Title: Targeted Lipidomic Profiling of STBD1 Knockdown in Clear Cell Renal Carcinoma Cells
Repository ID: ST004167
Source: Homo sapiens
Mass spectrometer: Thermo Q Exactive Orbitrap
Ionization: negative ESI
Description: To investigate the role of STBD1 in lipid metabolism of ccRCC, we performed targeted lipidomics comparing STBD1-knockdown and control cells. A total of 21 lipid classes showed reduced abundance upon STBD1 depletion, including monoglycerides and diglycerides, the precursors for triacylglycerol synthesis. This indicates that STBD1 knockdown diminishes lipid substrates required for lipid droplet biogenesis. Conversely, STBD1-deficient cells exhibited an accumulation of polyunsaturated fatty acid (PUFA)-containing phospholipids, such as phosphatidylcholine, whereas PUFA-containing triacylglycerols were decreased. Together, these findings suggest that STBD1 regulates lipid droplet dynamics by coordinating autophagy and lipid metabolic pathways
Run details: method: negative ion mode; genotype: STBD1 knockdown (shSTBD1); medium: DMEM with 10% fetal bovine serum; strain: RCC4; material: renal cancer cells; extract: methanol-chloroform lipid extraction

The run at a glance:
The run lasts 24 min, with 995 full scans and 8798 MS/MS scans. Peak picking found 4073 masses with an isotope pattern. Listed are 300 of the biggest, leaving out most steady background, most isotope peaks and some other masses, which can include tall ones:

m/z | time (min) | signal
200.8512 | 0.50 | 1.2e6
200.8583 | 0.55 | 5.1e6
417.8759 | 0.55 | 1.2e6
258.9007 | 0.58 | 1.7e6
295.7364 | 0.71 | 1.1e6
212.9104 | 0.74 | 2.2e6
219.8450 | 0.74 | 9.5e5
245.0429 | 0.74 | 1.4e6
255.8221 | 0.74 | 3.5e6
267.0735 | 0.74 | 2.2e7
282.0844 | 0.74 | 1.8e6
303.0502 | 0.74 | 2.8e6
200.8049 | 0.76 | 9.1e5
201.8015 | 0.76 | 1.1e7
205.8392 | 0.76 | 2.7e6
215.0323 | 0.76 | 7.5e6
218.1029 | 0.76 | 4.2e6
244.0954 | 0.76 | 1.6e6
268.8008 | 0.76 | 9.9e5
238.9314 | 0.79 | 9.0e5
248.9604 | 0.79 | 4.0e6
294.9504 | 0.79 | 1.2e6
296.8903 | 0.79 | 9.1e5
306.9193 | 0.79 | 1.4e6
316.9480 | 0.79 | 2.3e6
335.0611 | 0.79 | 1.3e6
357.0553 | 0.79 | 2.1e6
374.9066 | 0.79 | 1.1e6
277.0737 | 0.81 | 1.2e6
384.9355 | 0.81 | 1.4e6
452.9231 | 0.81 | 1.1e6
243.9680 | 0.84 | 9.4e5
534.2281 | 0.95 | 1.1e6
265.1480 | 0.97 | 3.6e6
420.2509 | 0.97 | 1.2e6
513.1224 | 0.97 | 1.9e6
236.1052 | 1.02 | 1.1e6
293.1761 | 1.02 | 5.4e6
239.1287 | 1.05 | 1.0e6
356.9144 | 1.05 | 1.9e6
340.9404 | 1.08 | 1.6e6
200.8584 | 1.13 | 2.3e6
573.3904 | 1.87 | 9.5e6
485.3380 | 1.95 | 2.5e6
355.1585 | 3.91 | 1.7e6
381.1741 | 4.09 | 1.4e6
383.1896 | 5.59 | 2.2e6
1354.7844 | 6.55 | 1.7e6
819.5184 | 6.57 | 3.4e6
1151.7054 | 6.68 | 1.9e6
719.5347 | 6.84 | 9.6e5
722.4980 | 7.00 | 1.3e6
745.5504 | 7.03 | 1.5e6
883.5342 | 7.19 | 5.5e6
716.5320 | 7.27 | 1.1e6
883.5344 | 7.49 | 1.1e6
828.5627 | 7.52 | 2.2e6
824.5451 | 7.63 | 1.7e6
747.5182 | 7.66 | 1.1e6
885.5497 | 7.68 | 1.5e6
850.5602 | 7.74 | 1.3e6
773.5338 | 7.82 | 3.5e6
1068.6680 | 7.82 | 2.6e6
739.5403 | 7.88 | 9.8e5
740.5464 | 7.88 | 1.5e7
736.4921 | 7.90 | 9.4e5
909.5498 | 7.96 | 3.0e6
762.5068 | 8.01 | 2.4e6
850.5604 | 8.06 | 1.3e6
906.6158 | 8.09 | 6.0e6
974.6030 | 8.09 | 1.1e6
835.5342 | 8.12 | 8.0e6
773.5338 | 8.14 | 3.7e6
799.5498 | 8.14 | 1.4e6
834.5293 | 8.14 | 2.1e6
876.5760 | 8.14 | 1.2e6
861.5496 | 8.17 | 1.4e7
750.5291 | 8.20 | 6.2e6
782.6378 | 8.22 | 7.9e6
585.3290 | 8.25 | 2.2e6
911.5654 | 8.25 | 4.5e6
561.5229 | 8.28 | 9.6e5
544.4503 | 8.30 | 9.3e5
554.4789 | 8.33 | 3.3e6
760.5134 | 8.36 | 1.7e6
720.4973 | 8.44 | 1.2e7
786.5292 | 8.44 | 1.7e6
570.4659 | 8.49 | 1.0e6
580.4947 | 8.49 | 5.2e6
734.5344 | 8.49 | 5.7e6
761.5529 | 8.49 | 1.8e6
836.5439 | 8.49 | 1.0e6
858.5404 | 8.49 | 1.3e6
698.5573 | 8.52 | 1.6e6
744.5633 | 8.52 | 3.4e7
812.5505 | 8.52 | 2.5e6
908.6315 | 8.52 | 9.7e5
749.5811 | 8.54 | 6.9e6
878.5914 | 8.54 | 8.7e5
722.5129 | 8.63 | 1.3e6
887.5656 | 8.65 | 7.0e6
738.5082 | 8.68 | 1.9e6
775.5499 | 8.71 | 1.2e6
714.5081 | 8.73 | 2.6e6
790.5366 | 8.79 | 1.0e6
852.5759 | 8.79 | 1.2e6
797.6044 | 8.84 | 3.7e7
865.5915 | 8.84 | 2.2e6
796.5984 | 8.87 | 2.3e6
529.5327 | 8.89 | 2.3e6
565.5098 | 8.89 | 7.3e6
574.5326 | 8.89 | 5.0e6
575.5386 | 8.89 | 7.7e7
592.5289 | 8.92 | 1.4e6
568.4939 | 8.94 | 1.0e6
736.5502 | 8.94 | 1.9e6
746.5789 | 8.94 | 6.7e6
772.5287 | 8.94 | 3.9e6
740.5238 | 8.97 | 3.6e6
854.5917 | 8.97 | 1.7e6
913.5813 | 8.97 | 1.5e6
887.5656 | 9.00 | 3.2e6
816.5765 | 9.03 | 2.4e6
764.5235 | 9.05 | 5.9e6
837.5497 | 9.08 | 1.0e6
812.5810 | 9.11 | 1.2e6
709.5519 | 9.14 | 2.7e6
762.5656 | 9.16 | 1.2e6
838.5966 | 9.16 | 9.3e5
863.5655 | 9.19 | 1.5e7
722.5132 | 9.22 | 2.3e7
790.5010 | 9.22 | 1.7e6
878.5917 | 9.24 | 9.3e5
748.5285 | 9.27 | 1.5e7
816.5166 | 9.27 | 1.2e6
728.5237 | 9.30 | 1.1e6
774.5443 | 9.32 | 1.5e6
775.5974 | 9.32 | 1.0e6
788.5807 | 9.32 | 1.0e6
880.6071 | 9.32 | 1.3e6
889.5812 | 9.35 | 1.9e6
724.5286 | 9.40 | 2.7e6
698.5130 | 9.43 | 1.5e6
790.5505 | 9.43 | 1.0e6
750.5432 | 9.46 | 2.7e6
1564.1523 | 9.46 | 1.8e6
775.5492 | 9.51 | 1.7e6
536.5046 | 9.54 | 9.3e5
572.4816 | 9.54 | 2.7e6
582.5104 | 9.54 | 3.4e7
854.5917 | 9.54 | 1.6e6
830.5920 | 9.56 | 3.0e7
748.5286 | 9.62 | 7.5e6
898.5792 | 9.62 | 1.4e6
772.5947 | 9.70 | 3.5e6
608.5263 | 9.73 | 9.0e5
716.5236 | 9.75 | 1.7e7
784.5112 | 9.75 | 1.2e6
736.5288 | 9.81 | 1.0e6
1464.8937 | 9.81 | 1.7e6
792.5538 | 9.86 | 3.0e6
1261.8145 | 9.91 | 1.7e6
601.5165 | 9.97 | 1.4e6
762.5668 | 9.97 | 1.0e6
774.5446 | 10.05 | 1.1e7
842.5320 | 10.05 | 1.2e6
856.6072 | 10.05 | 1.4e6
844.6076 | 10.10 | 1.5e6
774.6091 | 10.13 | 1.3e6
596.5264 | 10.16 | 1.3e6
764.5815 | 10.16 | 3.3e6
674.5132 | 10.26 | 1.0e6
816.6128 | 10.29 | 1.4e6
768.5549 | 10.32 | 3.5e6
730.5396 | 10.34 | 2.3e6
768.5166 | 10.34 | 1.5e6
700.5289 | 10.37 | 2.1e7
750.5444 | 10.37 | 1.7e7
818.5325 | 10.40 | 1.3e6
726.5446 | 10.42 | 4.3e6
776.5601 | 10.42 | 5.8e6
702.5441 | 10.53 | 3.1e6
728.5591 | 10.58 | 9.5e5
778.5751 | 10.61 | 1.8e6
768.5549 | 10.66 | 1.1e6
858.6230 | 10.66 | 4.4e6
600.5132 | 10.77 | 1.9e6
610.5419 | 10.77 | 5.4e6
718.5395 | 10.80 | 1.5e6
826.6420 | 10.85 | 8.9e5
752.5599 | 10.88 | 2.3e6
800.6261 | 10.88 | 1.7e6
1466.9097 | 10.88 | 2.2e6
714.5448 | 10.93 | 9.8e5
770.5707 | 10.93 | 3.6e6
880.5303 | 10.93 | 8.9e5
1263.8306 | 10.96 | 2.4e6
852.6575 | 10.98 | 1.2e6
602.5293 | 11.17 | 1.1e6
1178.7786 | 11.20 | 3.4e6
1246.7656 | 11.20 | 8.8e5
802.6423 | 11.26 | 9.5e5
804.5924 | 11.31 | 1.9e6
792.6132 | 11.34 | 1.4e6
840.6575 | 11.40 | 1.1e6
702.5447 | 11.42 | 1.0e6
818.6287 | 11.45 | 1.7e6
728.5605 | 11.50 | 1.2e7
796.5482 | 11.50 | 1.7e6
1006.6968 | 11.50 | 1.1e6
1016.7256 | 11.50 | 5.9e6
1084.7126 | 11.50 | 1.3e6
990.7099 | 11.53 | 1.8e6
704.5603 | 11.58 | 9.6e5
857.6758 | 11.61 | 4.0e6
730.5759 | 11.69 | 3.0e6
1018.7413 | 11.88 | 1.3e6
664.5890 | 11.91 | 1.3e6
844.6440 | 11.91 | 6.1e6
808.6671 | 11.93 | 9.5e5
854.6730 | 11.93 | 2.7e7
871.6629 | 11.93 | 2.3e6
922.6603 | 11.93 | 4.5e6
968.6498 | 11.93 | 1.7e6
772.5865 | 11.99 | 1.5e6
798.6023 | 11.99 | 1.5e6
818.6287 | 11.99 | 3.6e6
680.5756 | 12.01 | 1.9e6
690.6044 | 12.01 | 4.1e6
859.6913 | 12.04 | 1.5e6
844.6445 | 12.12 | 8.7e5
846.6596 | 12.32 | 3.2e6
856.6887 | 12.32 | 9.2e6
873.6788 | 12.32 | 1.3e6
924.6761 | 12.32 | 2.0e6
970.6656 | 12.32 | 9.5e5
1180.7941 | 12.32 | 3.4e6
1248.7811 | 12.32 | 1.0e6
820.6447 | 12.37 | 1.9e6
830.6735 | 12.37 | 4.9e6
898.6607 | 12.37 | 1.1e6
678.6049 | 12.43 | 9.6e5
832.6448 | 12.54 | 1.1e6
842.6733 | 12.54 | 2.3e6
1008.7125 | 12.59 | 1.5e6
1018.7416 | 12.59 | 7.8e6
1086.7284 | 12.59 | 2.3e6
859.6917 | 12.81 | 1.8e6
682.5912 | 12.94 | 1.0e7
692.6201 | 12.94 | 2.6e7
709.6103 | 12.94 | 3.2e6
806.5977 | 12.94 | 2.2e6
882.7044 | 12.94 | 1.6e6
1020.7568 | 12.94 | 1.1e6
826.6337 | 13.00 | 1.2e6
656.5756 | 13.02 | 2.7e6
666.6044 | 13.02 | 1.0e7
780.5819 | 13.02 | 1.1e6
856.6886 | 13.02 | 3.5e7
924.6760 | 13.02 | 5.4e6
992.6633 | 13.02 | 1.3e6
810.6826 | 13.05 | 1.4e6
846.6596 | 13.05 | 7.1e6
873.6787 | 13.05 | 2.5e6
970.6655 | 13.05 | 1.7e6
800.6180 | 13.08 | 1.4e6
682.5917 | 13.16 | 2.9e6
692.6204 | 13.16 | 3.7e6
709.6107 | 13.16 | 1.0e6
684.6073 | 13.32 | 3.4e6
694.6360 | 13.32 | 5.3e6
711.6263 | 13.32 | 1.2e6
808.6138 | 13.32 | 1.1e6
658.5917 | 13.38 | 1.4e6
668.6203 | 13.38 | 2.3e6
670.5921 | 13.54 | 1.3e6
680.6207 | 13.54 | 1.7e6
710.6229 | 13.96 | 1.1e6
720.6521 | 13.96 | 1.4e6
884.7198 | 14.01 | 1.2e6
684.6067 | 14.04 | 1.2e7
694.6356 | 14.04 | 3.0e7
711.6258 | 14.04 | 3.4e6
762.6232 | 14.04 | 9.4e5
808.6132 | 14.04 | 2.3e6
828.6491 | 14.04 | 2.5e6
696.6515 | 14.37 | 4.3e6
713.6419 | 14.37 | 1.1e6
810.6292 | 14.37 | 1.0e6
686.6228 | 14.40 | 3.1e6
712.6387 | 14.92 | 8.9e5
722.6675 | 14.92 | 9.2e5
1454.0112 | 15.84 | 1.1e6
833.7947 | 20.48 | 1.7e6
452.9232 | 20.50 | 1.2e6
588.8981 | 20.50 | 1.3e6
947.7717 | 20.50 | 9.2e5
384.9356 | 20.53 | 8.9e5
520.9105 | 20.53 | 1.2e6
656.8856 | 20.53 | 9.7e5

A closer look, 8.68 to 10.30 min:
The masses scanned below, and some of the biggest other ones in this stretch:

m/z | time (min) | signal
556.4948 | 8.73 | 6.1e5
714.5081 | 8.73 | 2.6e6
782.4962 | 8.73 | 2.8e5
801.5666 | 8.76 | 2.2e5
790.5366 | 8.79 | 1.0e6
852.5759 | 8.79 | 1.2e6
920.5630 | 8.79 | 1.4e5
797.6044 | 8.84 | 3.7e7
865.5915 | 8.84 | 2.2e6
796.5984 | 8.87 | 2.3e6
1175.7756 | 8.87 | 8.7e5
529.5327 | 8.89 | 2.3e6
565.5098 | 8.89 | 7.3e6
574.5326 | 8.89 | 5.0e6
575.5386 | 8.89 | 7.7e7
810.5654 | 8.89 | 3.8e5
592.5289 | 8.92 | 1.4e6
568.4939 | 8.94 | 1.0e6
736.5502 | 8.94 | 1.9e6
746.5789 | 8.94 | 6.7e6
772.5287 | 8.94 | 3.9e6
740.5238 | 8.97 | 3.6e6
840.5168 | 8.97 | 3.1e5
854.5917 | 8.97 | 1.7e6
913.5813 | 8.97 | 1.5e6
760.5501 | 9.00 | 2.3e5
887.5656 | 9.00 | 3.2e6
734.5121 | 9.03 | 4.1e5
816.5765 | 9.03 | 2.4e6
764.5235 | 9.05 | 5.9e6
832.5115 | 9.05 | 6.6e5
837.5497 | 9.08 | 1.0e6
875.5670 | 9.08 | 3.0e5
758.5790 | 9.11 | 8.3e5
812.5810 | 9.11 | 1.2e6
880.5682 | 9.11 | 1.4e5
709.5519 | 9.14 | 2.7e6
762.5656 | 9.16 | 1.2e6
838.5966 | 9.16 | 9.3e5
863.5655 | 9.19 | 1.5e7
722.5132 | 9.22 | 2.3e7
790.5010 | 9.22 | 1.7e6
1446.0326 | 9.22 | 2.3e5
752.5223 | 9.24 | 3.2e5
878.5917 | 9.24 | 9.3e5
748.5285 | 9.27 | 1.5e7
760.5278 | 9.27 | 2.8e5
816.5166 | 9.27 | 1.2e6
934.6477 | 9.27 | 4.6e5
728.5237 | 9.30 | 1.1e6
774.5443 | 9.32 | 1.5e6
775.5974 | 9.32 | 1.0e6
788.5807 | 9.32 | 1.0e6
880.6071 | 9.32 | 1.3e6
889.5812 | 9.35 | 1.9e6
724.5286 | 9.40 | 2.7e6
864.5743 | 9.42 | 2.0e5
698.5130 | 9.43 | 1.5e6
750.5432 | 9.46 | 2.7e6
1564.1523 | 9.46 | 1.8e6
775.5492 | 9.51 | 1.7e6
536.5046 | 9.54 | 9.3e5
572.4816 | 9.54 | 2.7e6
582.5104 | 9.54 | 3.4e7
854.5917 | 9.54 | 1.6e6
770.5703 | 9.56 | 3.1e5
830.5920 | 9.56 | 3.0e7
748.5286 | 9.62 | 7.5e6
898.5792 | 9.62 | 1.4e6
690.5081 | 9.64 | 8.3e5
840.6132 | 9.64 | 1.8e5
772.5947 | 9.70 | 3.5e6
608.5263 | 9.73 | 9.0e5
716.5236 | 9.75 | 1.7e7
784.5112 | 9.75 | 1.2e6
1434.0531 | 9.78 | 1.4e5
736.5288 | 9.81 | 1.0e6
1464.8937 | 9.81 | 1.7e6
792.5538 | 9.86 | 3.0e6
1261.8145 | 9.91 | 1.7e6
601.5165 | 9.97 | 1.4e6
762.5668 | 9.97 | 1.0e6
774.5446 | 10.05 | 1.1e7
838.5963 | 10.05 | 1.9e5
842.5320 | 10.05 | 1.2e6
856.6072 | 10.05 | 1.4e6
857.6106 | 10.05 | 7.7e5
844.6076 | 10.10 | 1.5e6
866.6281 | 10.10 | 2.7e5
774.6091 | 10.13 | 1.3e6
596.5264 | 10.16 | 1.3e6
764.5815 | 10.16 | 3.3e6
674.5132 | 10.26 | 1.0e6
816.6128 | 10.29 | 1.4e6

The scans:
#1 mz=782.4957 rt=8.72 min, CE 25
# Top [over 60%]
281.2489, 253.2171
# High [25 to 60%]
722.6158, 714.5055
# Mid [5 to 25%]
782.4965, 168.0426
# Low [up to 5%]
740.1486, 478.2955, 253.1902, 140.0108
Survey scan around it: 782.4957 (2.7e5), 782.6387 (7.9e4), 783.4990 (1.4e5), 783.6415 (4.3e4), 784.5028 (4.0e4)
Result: [M-H+HCOONa]- of PE 34:2, C39H74NO8P. This ion alone may not settle the call.
Annotated peaks: 782.4965 C40H74NNaO10P- (precursor); 281.2489 C18H33O2-; 253.2171 C16H29O2-

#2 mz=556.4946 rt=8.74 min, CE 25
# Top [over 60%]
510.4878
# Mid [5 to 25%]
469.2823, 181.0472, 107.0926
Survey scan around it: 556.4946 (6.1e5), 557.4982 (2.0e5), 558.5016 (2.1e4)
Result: Ion formula C33H66NO5-; adduct and structure open.
Annotated peaks: 510.4878 C32H64NO3- loss of CH2O2

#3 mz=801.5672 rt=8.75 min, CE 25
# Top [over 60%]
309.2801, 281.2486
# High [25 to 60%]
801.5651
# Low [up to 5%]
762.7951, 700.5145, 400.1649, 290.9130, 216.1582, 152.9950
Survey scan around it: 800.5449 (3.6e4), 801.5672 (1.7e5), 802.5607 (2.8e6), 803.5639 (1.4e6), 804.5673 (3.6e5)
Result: Lipid: PG 18:1_20:1 (C44H83O10P, [M-H]-).
Annotated peaks: 801.5651 C44H82O10P- (precursor); 309.2801 C20H37O2-; 281.2486 C18H33O2-; 152.9950 C3H6O5P-

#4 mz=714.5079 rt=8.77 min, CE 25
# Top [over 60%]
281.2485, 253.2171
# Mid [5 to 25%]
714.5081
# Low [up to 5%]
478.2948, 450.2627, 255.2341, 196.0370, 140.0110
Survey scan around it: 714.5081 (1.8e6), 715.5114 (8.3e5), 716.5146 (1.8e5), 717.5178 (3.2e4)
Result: Elutes with scan 1, and together they fit one molecule, C39H74NO8P, as [M-H+HCOONa]- there and [M-H]- here. Fragments are those of a phosphatidylethanolamine. Mass fits PE 16:1_18:1, C39H74NO8P, as [M-H]-.
Annotated peaks: 714.5081 C39H73NO8P- (precursor); 281.2485 C18H33O2-; 253.2171 C16H29O2-

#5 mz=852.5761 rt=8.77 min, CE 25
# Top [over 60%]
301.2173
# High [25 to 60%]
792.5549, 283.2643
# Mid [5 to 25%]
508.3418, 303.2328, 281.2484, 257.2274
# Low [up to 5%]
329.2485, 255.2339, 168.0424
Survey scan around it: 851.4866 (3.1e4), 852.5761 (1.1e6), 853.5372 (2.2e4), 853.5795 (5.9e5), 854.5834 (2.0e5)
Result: The fragments point to phosphatidylcholine: PC 18:0_20:5, C46H82NO8P, [M+HCOO]-.
Annotated peaks: 792.5549 C45H79NO8P- loss of C2H4O2; 508.3418 C25H51NO7P-; 329.2485 C22H33O2-; 303.2328 C20H31O2-; 301.2173 C20H29O2-; 283.2643 C18H35O2-; 281.2484 C18H33O2-; 257.2274 C19H29-; 168.0424 C4H11NO4P-

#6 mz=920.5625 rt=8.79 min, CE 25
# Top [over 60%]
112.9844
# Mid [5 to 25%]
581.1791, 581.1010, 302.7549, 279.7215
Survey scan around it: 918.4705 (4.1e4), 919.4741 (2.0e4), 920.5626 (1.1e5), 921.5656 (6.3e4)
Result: Elutes with scan 5, and together they fit one molecule, C46H82NO8P, as [M+HCOO]- there and [M+HCOO+HCOONa]- here. The ion is then C48H84NNaO12P-.

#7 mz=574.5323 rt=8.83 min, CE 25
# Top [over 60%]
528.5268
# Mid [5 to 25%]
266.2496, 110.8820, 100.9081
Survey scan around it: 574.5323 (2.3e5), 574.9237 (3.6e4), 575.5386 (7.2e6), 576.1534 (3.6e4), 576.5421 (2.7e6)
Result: Likely inorganic or metal-containing ion.

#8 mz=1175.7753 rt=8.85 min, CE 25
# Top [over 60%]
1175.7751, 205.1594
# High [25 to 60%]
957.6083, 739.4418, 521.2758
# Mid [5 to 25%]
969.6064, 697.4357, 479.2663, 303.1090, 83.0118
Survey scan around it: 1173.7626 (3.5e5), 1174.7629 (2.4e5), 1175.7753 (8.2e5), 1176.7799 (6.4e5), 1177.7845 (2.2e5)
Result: Formula C73H108O12, ion [M-H]-. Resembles Antioxidant 1010 (CC(C)(C)c1cc(CCC(=O)OCC(COC(=O)CCc2cc(C(C)(C)C)c(O)c(C(C)(C)C)c2)(COC(=O)CCc2cc(C(C)(C)C)c(O)c(C(C)(C)C)c2)COC(=O)CCc2cc(C(C)(C)C)c(O)c(C(C)(C)C)c2)cc(C(C)(C)C)c1O) but not peak for peak; possibly an isomer.
Annotated peaks: 1175.7751 C73H107O12- (precursor); 969.6064 C59H85O11-; 957.6083 C58H85O11-; 739.4418 C43H63O10-; 205.1594 C14H21O-

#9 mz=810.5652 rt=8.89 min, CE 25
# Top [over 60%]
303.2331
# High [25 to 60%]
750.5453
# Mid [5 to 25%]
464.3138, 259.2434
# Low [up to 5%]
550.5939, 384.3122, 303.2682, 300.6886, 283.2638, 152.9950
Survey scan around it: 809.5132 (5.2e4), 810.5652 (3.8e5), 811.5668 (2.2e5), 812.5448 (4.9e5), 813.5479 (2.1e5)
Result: Likely formula C44H80NO7P ([M+HCOO]-, ion C45H81NO9P-).
Annotated peaks: 750.5453 C43H77NO7P- loss of C2H4O2; 464.3138 C23H47NO6P-; 303.2331 C20H31O2-; 283.2638 C18H35O2-; 259.2434 C19H31-; 152.9950 C3H6O5P-

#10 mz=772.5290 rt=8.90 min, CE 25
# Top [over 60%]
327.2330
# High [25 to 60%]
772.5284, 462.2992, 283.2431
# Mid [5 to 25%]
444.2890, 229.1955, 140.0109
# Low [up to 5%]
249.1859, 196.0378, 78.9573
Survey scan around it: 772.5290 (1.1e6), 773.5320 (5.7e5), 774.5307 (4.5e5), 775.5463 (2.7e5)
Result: Likely formula C45H76NO7P ([M-H]-, ion C45H75NO7P-).
Annotated peaks: 772.5284 C45H75NO7P- (precursor); 462.2992 C23H45NO6P-; 444.2890 C23H43NO5P-; 327.2330 C22H31O2-; 283.2431 C21H31-; 229.1955 C17H25-; 140.0109 C2H7NO4P-

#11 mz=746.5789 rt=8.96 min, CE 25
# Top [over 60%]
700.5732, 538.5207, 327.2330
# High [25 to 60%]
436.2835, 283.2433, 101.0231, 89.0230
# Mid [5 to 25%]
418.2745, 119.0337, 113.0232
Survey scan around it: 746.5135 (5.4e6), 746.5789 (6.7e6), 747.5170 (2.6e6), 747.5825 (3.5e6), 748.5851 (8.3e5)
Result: Ion formula C41H80NO10-; adduct and structure open.
Annotated peaks: 700.5732 C40H78NO8- loss of CH2O2; 538.5207 C34H68NO3-; 327.2330 C22H31O2-; 283.2433 C21H31-

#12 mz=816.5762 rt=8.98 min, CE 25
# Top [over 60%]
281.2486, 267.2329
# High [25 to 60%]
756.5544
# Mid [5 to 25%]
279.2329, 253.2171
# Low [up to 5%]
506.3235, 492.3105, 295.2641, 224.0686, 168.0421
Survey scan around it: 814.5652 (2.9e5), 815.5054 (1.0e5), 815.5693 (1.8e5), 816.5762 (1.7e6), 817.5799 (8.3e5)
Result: The fragments point to phosphatidylcholine: PC 17:1_18:1, C43H82NO8P, [M+HCOO]-. Double-bond positions are not determined.
Annotated peaks: 756.5544 C42H79NO8P- loss of C2H4O2; 506.3235 C25H49NO7P-; 281.2486 C18H33O2-; 279.2329 C18H31O2-; 267.2329 C17H31O2-; 253.2171 C16H29O2-

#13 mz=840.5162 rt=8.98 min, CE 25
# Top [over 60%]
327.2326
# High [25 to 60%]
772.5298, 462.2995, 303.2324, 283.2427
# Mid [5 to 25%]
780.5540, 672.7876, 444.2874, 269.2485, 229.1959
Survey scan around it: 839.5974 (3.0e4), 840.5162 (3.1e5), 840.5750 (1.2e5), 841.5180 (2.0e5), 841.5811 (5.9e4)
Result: Appears at about the same time as scan 10, and together they fit one molecule, C45H76NO7P, as [M-H]- there and [M-H+HCOONa]- here. Likely the lipid PE O-40:8 (C45H76NO7P, [M-H+HCOONa]-). This ion alone may not settle the call.
Annotated peaks: 772.5298 C45H75NO7P- loss of CHNaO2; 327.2326 C22H31O2-; 303.2324 C20H31O2-; 283.2427 C21H31-; 269.2485 C17H33O2-; 229.1959 C17H25-

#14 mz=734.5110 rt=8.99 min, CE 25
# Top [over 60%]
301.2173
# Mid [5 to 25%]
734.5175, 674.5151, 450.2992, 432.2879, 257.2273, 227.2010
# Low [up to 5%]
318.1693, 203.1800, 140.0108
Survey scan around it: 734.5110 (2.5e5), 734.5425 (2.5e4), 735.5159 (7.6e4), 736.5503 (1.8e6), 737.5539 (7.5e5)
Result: Ion formula probably C42H73NO7P-.
Annotated peaks: 734.5175 C42H73NO7P- (precursor); 450.2992 C22H45NO6P-; 432.2879 C22H43NO5P-; 301.2173 C20H29O2-; 257.2273 C19H29-; 227.2010 C14H27O2-

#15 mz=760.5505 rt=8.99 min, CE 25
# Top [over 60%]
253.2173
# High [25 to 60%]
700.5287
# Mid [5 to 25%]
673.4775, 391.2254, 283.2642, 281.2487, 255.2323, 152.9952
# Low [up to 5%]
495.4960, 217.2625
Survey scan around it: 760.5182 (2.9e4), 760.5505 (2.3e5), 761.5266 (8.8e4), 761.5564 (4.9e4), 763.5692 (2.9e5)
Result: Likely formula C40H78NO7P ([M+HCOO]-, ion C41H79NO9P-). Class: Glycerophospholipids.
Annotated peaks: 700.5287 C39H75NO7P- loss of C2H4O2; 391.2254 C19H36O6P-; 283.2642 C18H35O2-; 281.2487 C18H33O2-; 255.2323 C16H31O2-; 253.2173 C16H29O2-; 152.9952 C3H6O5P-

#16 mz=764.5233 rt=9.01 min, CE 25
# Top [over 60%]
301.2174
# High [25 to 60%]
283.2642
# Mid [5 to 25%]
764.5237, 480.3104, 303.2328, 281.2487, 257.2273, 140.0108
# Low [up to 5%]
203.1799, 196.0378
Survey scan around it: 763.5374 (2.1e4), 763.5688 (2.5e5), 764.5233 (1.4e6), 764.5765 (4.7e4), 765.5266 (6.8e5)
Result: The fragments point to phosphatidylethanolamine: PE 18:0_20:5, C43H76NO8P, [M-H]-.
Annotated peaks: 764.5237 C43H75NO8P- (precursor); 480.3104 C23H47NO7P-; 303.2328 C20H31O2-; 301.2174 C20H29O2-; 283.2642 C18H35O2-; 281.2487 C18H33O2-; 257.2273 C19H29-; 203.1799 C15H23-; 196.0378 C5H11NO5P-; 140.0108 C2H7NO4P-

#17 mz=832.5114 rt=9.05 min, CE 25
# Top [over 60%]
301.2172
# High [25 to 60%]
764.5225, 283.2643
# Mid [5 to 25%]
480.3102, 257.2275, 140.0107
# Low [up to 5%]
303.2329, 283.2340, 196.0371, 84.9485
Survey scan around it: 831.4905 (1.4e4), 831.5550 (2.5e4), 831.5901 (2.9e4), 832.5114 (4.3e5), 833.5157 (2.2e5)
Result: Appears at about the same time as scan 16, and together they fit one molecule, C43H76NO8P, as [M-H]- there and [M-H+HCOONa]- here. [M-H+HCOONa]- of PE 38:5, C43H76NO8P. This ion alone may not settle the call.
Annotated peaks: 301.2172 C20H29O2-; 283.2643 C18H35O2-; 257.2275 C19H29-

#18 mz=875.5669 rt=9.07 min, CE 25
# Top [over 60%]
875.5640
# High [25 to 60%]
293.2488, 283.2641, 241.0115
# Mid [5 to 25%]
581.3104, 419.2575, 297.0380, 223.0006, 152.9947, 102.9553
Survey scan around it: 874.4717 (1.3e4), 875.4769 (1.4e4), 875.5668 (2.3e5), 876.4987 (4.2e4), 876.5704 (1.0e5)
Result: phosphatidylinositol; PI 18:0_19:2; C46H85O13P; [M-H]-.
Annotated peaks: 875.5640 C46H84O13P- (precursor); 581.3104 C27H50O11P-; 419.2575 C21H40O6P-; 297.0380 C9H14O9P-; 293.2488 C19H33O2-; 283.2641 C18H35O2-; 241.0115 C6H10O8P-; 223.0006 C6H8O7P-

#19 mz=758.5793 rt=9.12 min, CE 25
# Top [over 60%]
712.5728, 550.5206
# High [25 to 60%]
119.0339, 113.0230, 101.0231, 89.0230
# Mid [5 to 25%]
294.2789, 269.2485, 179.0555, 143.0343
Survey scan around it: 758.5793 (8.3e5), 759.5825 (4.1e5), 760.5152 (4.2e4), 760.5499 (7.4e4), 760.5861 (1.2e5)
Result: Ion formula C42H80NO10-; adduct and structure open. Class: Sphingolipids.
Annotated peaks: 712.5728 C41H78NO8- loss of CH2O2; 550.5206 C35H68NO3-; 269.2485 C17H33O2-; 179.0555 C6H11O6-; 143.0343 C6H7O4-

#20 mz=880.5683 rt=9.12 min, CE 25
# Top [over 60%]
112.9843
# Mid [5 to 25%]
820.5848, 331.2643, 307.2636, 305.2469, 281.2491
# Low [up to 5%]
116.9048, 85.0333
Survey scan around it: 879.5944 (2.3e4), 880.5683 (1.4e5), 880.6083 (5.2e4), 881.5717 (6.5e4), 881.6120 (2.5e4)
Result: Ion formula probably C46H84NNaO11P-. This ion alone may not settle the call.

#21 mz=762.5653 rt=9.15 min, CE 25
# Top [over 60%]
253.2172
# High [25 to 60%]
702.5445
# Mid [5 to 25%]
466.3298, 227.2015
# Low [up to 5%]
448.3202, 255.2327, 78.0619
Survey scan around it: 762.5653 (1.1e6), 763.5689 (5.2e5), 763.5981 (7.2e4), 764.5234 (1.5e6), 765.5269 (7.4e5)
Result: Ion formula C41H81NO9P-; adduct and structure open. Class: Glycerophospholipids.
Annotated peaks: 702.5445 C39H77NO7P- loss of C2H4O2; 466.3298 C23H49NO6P-; 253.2172 C16H29O2-; 227.2015 C14H27O2-

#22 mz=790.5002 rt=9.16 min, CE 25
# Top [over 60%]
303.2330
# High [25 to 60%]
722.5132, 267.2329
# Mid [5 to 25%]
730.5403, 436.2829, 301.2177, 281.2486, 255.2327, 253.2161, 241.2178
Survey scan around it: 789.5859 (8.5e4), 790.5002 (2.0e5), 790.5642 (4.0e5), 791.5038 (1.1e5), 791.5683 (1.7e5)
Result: [M-H+HCOONa]- of PE O-36:5, C41H74NO7P. This ion alone may not settle the call.
Annotated peaks: 722.5132 C41H73NO7P- loss of CHNaO2; 303.2330 C20H31O2-; 301.2177 C20H29O2-; 281.2486 C18H33O2-; 267.2329 C17H31O2-; 255.2327 C16H31O2-; 241.2178 C15H29O2-

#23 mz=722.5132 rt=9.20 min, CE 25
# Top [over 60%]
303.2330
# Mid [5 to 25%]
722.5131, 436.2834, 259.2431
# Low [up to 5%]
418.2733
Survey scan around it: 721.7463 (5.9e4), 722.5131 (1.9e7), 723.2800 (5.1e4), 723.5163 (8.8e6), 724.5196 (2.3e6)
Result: Appears at about the same time as scan 22, and the two masses fit one molecule, C41H74NO7P, as [M-H+HCOONa]- there and [M-H]- here. That would make the ion C41H73NO7P-.
Annotated peaks: 722.5131 C41H73NO7P- (precursor); 436.2834 C21H43NO6P-; 418.2733 C21H41NO5P-; 303.2330 C20H31O2-; 259.2431 C19H31-

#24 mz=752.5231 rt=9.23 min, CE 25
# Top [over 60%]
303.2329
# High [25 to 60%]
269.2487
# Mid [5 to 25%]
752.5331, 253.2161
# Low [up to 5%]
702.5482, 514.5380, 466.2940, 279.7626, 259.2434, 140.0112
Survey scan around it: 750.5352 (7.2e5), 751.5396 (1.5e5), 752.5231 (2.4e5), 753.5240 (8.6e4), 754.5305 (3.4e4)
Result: The fragments point to phosphatidylethanolamine: PE 17:0_20:4, C42H76NO8P, [M-H]-.
Annotated peaks: 303.2329 C20H31O2-; 269.2487 C17H33O2-; 259.2434 C19H31-

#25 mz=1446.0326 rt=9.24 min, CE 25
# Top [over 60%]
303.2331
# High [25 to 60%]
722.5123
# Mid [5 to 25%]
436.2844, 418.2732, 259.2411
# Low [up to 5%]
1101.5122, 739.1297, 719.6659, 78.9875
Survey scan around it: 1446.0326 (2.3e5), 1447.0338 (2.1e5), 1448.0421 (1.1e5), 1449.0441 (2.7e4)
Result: Comes out with scan 22, and the two masses fit one molecule, C41H74NO7P, as [M-H+HCOONa]- there and [2M-H]- here. The ion is then C82H147N2O14P2-.
Annotated peaks: 418.2732 C21H41NO5P-; 303.2331 C20H31O2-

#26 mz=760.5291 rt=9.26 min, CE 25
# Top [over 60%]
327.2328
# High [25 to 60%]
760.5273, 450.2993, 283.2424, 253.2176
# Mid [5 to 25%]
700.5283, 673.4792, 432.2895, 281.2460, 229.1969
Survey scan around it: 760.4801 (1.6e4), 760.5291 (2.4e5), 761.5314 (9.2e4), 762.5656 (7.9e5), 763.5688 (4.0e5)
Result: Likely formula C44H76NO7P ([M-H]-, ion C44H75NO7P-).
Annotated peaks: 760.5273 C44H75NO7P- (precursor); 450.2993 C22H45NO6P-; 327.2328 C22H31O2-; 283.2424 C21H31-; 253.2176 C16H29O2-; 229.1969 C17H25-

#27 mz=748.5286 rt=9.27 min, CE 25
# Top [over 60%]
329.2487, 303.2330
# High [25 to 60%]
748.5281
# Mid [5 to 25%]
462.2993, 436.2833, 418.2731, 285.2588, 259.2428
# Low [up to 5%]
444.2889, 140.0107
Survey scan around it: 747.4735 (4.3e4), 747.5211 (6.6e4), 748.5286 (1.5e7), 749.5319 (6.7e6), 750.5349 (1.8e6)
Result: Ion formula C43H75NO7P-; adduct and structure open.
Annotated peaks: 748.5281 C43H75NO7P- (precursor); 462.2993 C23H45NO6P-; 436.2833 C21H43NO6P-; 418.2731 C21H41NO5P-; 329.2487 C22H33O2-; 303.2330 C20H31O2-; 285.2588 C21H33-; 259.2428 C19H31-

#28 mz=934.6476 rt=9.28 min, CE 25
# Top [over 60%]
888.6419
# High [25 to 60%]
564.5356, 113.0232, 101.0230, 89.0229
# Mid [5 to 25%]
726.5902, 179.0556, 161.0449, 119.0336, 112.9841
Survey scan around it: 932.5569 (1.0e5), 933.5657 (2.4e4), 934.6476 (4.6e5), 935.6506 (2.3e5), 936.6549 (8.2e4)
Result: Ion formula C49H92NO15-; adduct and structure open.
Annotated peaks: 888.6419 C48H90NO13- loss of CH2O2; 726.5902 C42H80NO8-; 564.5356 C36H70NO3-; 179.0556 C6H11O6-; 161.0449 C6H9O5-

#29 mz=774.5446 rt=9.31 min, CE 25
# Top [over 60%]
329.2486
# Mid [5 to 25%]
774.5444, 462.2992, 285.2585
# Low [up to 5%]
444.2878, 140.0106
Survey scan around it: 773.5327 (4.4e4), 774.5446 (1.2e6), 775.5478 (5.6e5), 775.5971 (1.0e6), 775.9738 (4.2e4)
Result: Ion formula C45H77NO7P-; adduct and structure open. Class: Glycerophospholipids.
Annotated peaks: 774.5444 C45H77NO7P- (precursor); 462.2992 C23H45NO6P-; 444.2878 C23H43NO5P-; 329.2486 C22H33O2-; 285.2585 C21H33-

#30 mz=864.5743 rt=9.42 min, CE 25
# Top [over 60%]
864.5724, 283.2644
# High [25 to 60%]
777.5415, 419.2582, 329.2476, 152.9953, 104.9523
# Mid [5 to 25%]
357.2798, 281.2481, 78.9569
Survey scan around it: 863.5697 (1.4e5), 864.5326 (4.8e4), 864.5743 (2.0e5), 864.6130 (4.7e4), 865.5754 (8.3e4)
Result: PS 18:0_24:5, C48H84NO10P, [M-H]-; phosphatidylserine by its class-specific fragments.
Annotated peaks: 864.5724 C48H83NO10P- (precursor); 777.5415 C45H78O8P- loss of C3H5NO2; 419.2582 C28H35O3-; 357.2798 C24H37O2-; 329.2476 C22H33O2-; 283.2644 C18H35O2-; 281.2481 C18H33O2-; 152.9953 C3H6O5P-

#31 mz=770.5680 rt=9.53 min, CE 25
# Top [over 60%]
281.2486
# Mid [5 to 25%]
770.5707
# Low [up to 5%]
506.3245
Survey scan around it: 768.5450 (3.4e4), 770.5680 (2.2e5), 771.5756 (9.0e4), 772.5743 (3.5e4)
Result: Likely formula C43H82NO8P ([M-H]-, ion C43H81NO8P-).
Possible structures for C43H82NO8P [M-H]- (probability): PE-NMe2(18:1(11Z)/18:1(9Z)), CCCCCCC=CCCCCCCCCCC(=O)OCC(COP(=O)(O)OCCN(C)C)OC(=O)CCCCCCCC=CCCCCCCCC: 11%; other: 89%
Annotated peaks: 770.5707 C43H81NO8P- (precursor); 281.2486 C18H33O2-

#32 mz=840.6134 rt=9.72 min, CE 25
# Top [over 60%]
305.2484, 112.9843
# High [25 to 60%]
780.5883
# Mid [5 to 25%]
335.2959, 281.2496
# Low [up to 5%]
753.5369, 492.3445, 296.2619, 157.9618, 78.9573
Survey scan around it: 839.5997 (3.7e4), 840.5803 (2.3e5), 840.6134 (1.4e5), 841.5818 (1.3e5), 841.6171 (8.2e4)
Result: Ion formula probably C47H87NO9P-. The call may need more than this one scan. The spectrum may be mixed.

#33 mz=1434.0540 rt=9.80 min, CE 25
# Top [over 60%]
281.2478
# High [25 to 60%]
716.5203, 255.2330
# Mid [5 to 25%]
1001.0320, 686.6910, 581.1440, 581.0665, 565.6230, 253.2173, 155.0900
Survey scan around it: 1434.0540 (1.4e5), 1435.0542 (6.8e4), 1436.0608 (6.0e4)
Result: Tentatively the lipid PE 34:1 (C39H76NO8P, [2M-H]-). This ion alone may not settle the call.
Annotated peaks: 281.2478 C18H33O2-; 255.2330 C16H31O2-; 253.2173 C16H29O2-

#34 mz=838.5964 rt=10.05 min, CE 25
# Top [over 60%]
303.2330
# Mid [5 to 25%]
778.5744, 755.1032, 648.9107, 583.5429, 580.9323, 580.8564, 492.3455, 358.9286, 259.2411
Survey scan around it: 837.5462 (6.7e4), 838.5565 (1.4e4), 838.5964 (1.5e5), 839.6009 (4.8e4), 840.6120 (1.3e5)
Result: Likely formula C46H84NO7P ([M+HCOO]-, ion C47H85NO9P-). Class: Glycerophospholipids.
Annotated peaks: 778.5744 C45H81NO7P- loss of C2H4O2; 492.3455 C25H51NO6P-; 303.2330 C20H31O2-

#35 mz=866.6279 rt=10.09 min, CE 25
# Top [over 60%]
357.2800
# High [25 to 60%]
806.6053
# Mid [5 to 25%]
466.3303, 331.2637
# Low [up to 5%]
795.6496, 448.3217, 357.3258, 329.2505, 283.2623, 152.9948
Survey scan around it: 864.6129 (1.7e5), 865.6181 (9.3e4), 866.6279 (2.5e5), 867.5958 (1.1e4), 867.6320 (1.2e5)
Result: Tentatively the lipid PC O-40:5 (C48H88NO7P, [M+HCOO]-).
Annotated peaks: 806.6053 C47H85NO7P- loss of C2H4O2; 466.3303 C23H49NO6P-; 357.2800 C24H37O2-; 331.2637 C22H35O2-

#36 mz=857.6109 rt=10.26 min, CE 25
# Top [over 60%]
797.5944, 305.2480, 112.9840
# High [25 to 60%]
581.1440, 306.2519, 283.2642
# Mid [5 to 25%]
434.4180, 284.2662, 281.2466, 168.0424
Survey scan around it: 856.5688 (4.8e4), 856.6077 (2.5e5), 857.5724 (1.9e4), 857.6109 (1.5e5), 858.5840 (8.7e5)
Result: Ion formula C47H87NO10P-; adduct and structure open. The selected precursor is its M+1 isotope peak.

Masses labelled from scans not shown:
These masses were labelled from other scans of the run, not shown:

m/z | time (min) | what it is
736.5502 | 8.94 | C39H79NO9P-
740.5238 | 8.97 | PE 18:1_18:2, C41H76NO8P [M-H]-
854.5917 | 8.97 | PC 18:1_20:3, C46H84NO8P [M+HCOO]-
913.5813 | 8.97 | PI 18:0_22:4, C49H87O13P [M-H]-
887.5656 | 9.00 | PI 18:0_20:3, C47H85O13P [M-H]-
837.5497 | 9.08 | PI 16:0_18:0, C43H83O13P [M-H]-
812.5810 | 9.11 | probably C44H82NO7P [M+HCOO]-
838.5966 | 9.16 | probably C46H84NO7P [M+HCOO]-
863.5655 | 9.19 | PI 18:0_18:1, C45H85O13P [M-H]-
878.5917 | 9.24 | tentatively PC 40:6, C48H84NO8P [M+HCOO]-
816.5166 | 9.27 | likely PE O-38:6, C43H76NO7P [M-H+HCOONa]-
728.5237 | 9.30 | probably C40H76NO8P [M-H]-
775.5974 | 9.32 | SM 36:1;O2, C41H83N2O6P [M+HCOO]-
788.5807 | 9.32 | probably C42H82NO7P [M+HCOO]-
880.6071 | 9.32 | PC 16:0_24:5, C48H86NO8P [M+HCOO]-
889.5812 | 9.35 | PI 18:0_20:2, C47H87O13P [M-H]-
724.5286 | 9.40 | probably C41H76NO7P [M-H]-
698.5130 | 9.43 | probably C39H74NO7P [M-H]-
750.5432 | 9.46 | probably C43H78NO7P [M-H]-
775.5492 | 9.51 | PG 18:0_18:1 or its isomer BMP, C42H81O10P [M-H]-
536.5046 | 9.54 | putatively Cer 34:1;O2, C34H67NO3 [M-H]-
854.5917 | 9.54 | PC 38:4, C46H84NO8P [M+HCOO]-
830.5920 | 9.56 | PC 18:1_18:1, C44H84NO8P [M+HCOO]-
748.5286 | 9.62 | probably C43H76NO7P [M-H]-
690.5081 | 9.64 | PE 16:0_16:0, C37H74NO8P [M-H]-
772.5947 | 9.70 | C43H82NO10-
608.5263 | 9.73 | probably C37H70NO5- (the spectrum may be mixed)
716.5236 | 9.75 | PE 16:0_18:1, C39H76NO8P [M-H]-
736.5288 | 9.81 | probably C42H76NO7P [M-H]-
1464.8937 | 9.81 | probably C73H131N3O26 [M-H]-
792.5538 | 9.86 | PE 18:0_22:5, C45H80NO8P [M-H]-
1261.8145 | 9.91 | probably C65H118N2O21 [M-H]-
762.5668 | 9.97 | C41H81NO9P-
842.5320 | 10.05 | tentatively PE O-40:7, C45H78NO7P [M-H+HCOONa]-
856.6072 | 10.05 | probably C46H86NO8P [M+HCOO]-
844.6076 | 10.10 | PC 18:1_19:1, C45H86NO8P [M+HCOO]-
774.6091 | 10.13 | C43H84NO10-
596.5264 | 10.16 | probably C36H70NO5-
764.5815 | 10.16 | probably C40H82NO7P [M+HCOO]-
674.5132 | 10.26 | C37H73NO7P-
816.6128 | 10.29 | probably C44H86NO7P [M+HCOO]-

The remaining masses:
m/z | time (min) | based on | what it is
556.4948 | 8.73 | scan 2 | C33H66NO5-
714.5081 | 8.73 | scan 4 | PE 16:1_18:1, C39H74NO8P [M-H]-
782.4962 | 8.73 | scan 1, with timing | probably [M-H+HCOONa]- of the molecule that gives 714.5081 (PE 16:1_18:1)
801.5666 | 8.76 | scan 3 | PG 18:1_20:1 or its isomer BMP, C44H83O10P [M-H]-
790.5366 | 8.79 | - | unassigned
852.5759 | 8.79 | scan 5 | PC 18:0_20:5, C46H82NO8P [M+HCOO]-
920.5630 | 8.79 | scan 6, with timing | probably [M+HCOO+HCOONa]- of the molecule that gives 852.5759 (PC 18:0_20:5)
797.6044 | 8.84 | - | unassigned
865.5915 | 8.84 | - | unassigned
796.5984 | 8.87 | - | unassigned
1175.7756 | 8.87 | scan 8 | tentatively Antioxidant 1010 or an isomer, C73H108O12 [M-H]-, usually a lab contaminant
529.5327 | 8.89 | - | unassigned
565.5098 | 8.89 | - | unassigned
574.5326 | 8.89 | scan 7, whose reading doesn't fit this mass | unassigned
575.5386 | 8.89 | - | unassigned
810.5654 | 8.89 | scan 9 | probably C44H80NO7P [M+HCOO]-
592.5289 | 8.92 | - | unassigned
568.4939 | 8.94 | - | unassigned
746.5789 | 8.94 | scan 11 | C41H80NO10-
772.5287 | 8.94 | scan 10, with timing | probably [M-H]- of the molecule that gives 840.5168 (likely PE O-40:8)
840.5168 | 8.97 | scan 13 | likely PE O-40:8, C45H76NO7P [M-H+HCOONa]-
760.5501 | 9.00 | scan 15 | probably C40H78NO7P [M+HCOO]-
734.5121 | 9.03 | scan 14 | tentatively C42H73NO7P-
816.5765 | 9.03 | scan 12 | PC 17:1_18:1, C43H82NO8P [M+HCOO]-
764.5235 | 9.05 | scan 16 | PE 18:0_20:5, C43H76NO8P [M-H]-
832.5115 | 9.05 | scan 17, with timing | probably [M-H+HCOONa]- of the molecule that gives 764.5235 (PE 18:0_20:5)
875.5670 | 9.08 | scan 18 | PI 18:0_19:2, C46H85O13P [M-H]-
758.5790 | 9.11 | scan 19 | C42H80NO10-
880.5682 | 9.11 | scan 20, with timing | probably [M+HCOO+HCOONa]- of the molecule that gives 812.5810 (C44H82NO7P)
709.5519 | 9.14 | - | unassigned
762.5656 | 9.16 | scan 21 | C41H81NO9P-
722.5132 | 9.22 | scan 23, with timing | probably [M-H]- of the molecule that gives 790.5010 (likely PE O-36:5)
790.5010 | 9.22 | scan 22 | likely PE O-36:5, C41H74NO7P [M-H+HCOONa]-
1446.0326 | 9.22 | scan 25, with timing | probably [2M-H]- of the molecule that gives 790.5010 (likely PE O-36:5)
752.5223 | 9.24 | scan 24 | PE 17:0_20:4, C42H76NO8P [M-H]-
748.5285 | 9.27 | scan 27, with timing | probably [M-H]- of the molecule that gives 816.5166 (likely PE O-38:6)
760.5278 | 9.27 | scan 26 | probably C44H76NO7P [M-H]-
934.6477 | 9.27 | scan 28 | C49H92NO15-
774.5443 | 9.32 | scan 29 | C45H77NO7P-
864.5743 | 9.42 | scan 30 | PS 18:0_24:5, C48H84NO10P [M-H]-
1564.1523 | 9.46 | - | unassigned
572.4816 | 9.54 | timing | probably [M+Cl]- of the molecule that gives 536.5046 (putatively Cer 34:1;O2)
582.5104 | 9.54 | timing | probably [M+HCOO]- of the molecule that gives 536.5046 (putatively Cer 34:1;O2)
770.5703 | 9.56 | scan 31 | probably C43H82NO8P [M-H]-
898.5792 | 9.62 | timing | probably [M+HCOO+HCOONa]- of the molecule that gives 830.5920 (PC 18:1_18:1)
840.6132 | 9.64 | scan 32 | tentatively C47H87NO9P- (the spectrum may be mixed)
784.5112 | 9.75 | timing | probably [M-H+HCOONa]- of the molecule that gives 716.5236 (PE 16:0_18:1)
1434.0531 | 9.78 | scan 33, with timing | probably [2M-H]- of the molecule that gives 716.5236 (PE 16:0_18:1)
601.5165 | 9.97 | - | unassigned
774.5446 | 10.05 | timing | probably [M-H]- of the molecule that gives 842.5320 (tentatively PE O-40:7)
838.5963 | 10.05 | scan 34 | probably C46H84NO7P [M+HCOO]-
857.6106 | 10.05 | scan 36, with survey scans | probably an isotope peak of 856.6072
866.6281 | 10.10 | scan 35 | tentatively PC O-40:5, C48H88NO7P [M+HCOO]-

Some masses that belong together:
- At 8.73 min, 2 masses probably come from one molecule, PE 16:1_18:1 (C39H74NO8P): 714.5081 [M-H]- and 782.4962 [M-H+HCOONa]-.
- At 8.79 min, 2 masses probably come from one molecule, PC 18:0_20:5 (C46H82NO8P): 852.5759 [M+HCOO]- and 920.5630 [M+HCOO+HCOONa]-.
- At 8.97 min, 2 masses probably come from one molecule, likely PE O-40:8 (C45H76NO7P): 840.5168 [M-H+HCOONa]- and 772.5287 [M-H]-.
- At 9.05 min, 2 masses probably come from one molecule, PE 18:0_20:5 (C43H76NO8P): 764.5235 [M-H]- and 832.5115 [M-H+HCOONa]-.
- At 9.11 min, 2 masses probably come from one molecule, C44H82NO7P: 812.5810 [M+HCOO]- and 880.5682 [M+HCOO+HCOONa]-.
- At 9.22 min, 3 masses probably come from one molecule, likely PE O-36:5 (C41H74NO7P): 790.5010 [M-H+HCOONa]-, 722.5132 [M-H]- and 1446.0326 [2M-H]-.
- At 9.27 min, 2 masses probably come from one molecule, likely PE O-38:6 (C43H76NO7P): 816.5166 [M-H+HCOONa]- and 748.5285 [M-H]-.
- At 9.54 min, 3 masses probably come from one molecule, putatively Cer 34:1;O2 (C34H67NO3): 536.5046 [M-H]-, 582.5104 [M+HCOO]- and 572.4816 [M+Cl]-.
- At 9.56 min, 2 masses probably come from one molecule, PC 18:1_18:1 (C44H84NO8P): 830.5920 [M+HCOO]- and 898.5792 [M+HCOO+HCOONa]-.
- At 9.75 min, 3 masses probably come from one molecule, PE 16:0_18:1 (C39H76NO8P): 716.5236 [M-H]-, 784.5112 [M-H+HCOONa]- and 1434.0531 [2M-H]-.
- At 10.05 min, 2 masses probably come from one molecule, tentatively PE O-40:7 (C45H78NO7P): 842.5320 [M-H+HCOONa]- and 774.5446 [M-H]-.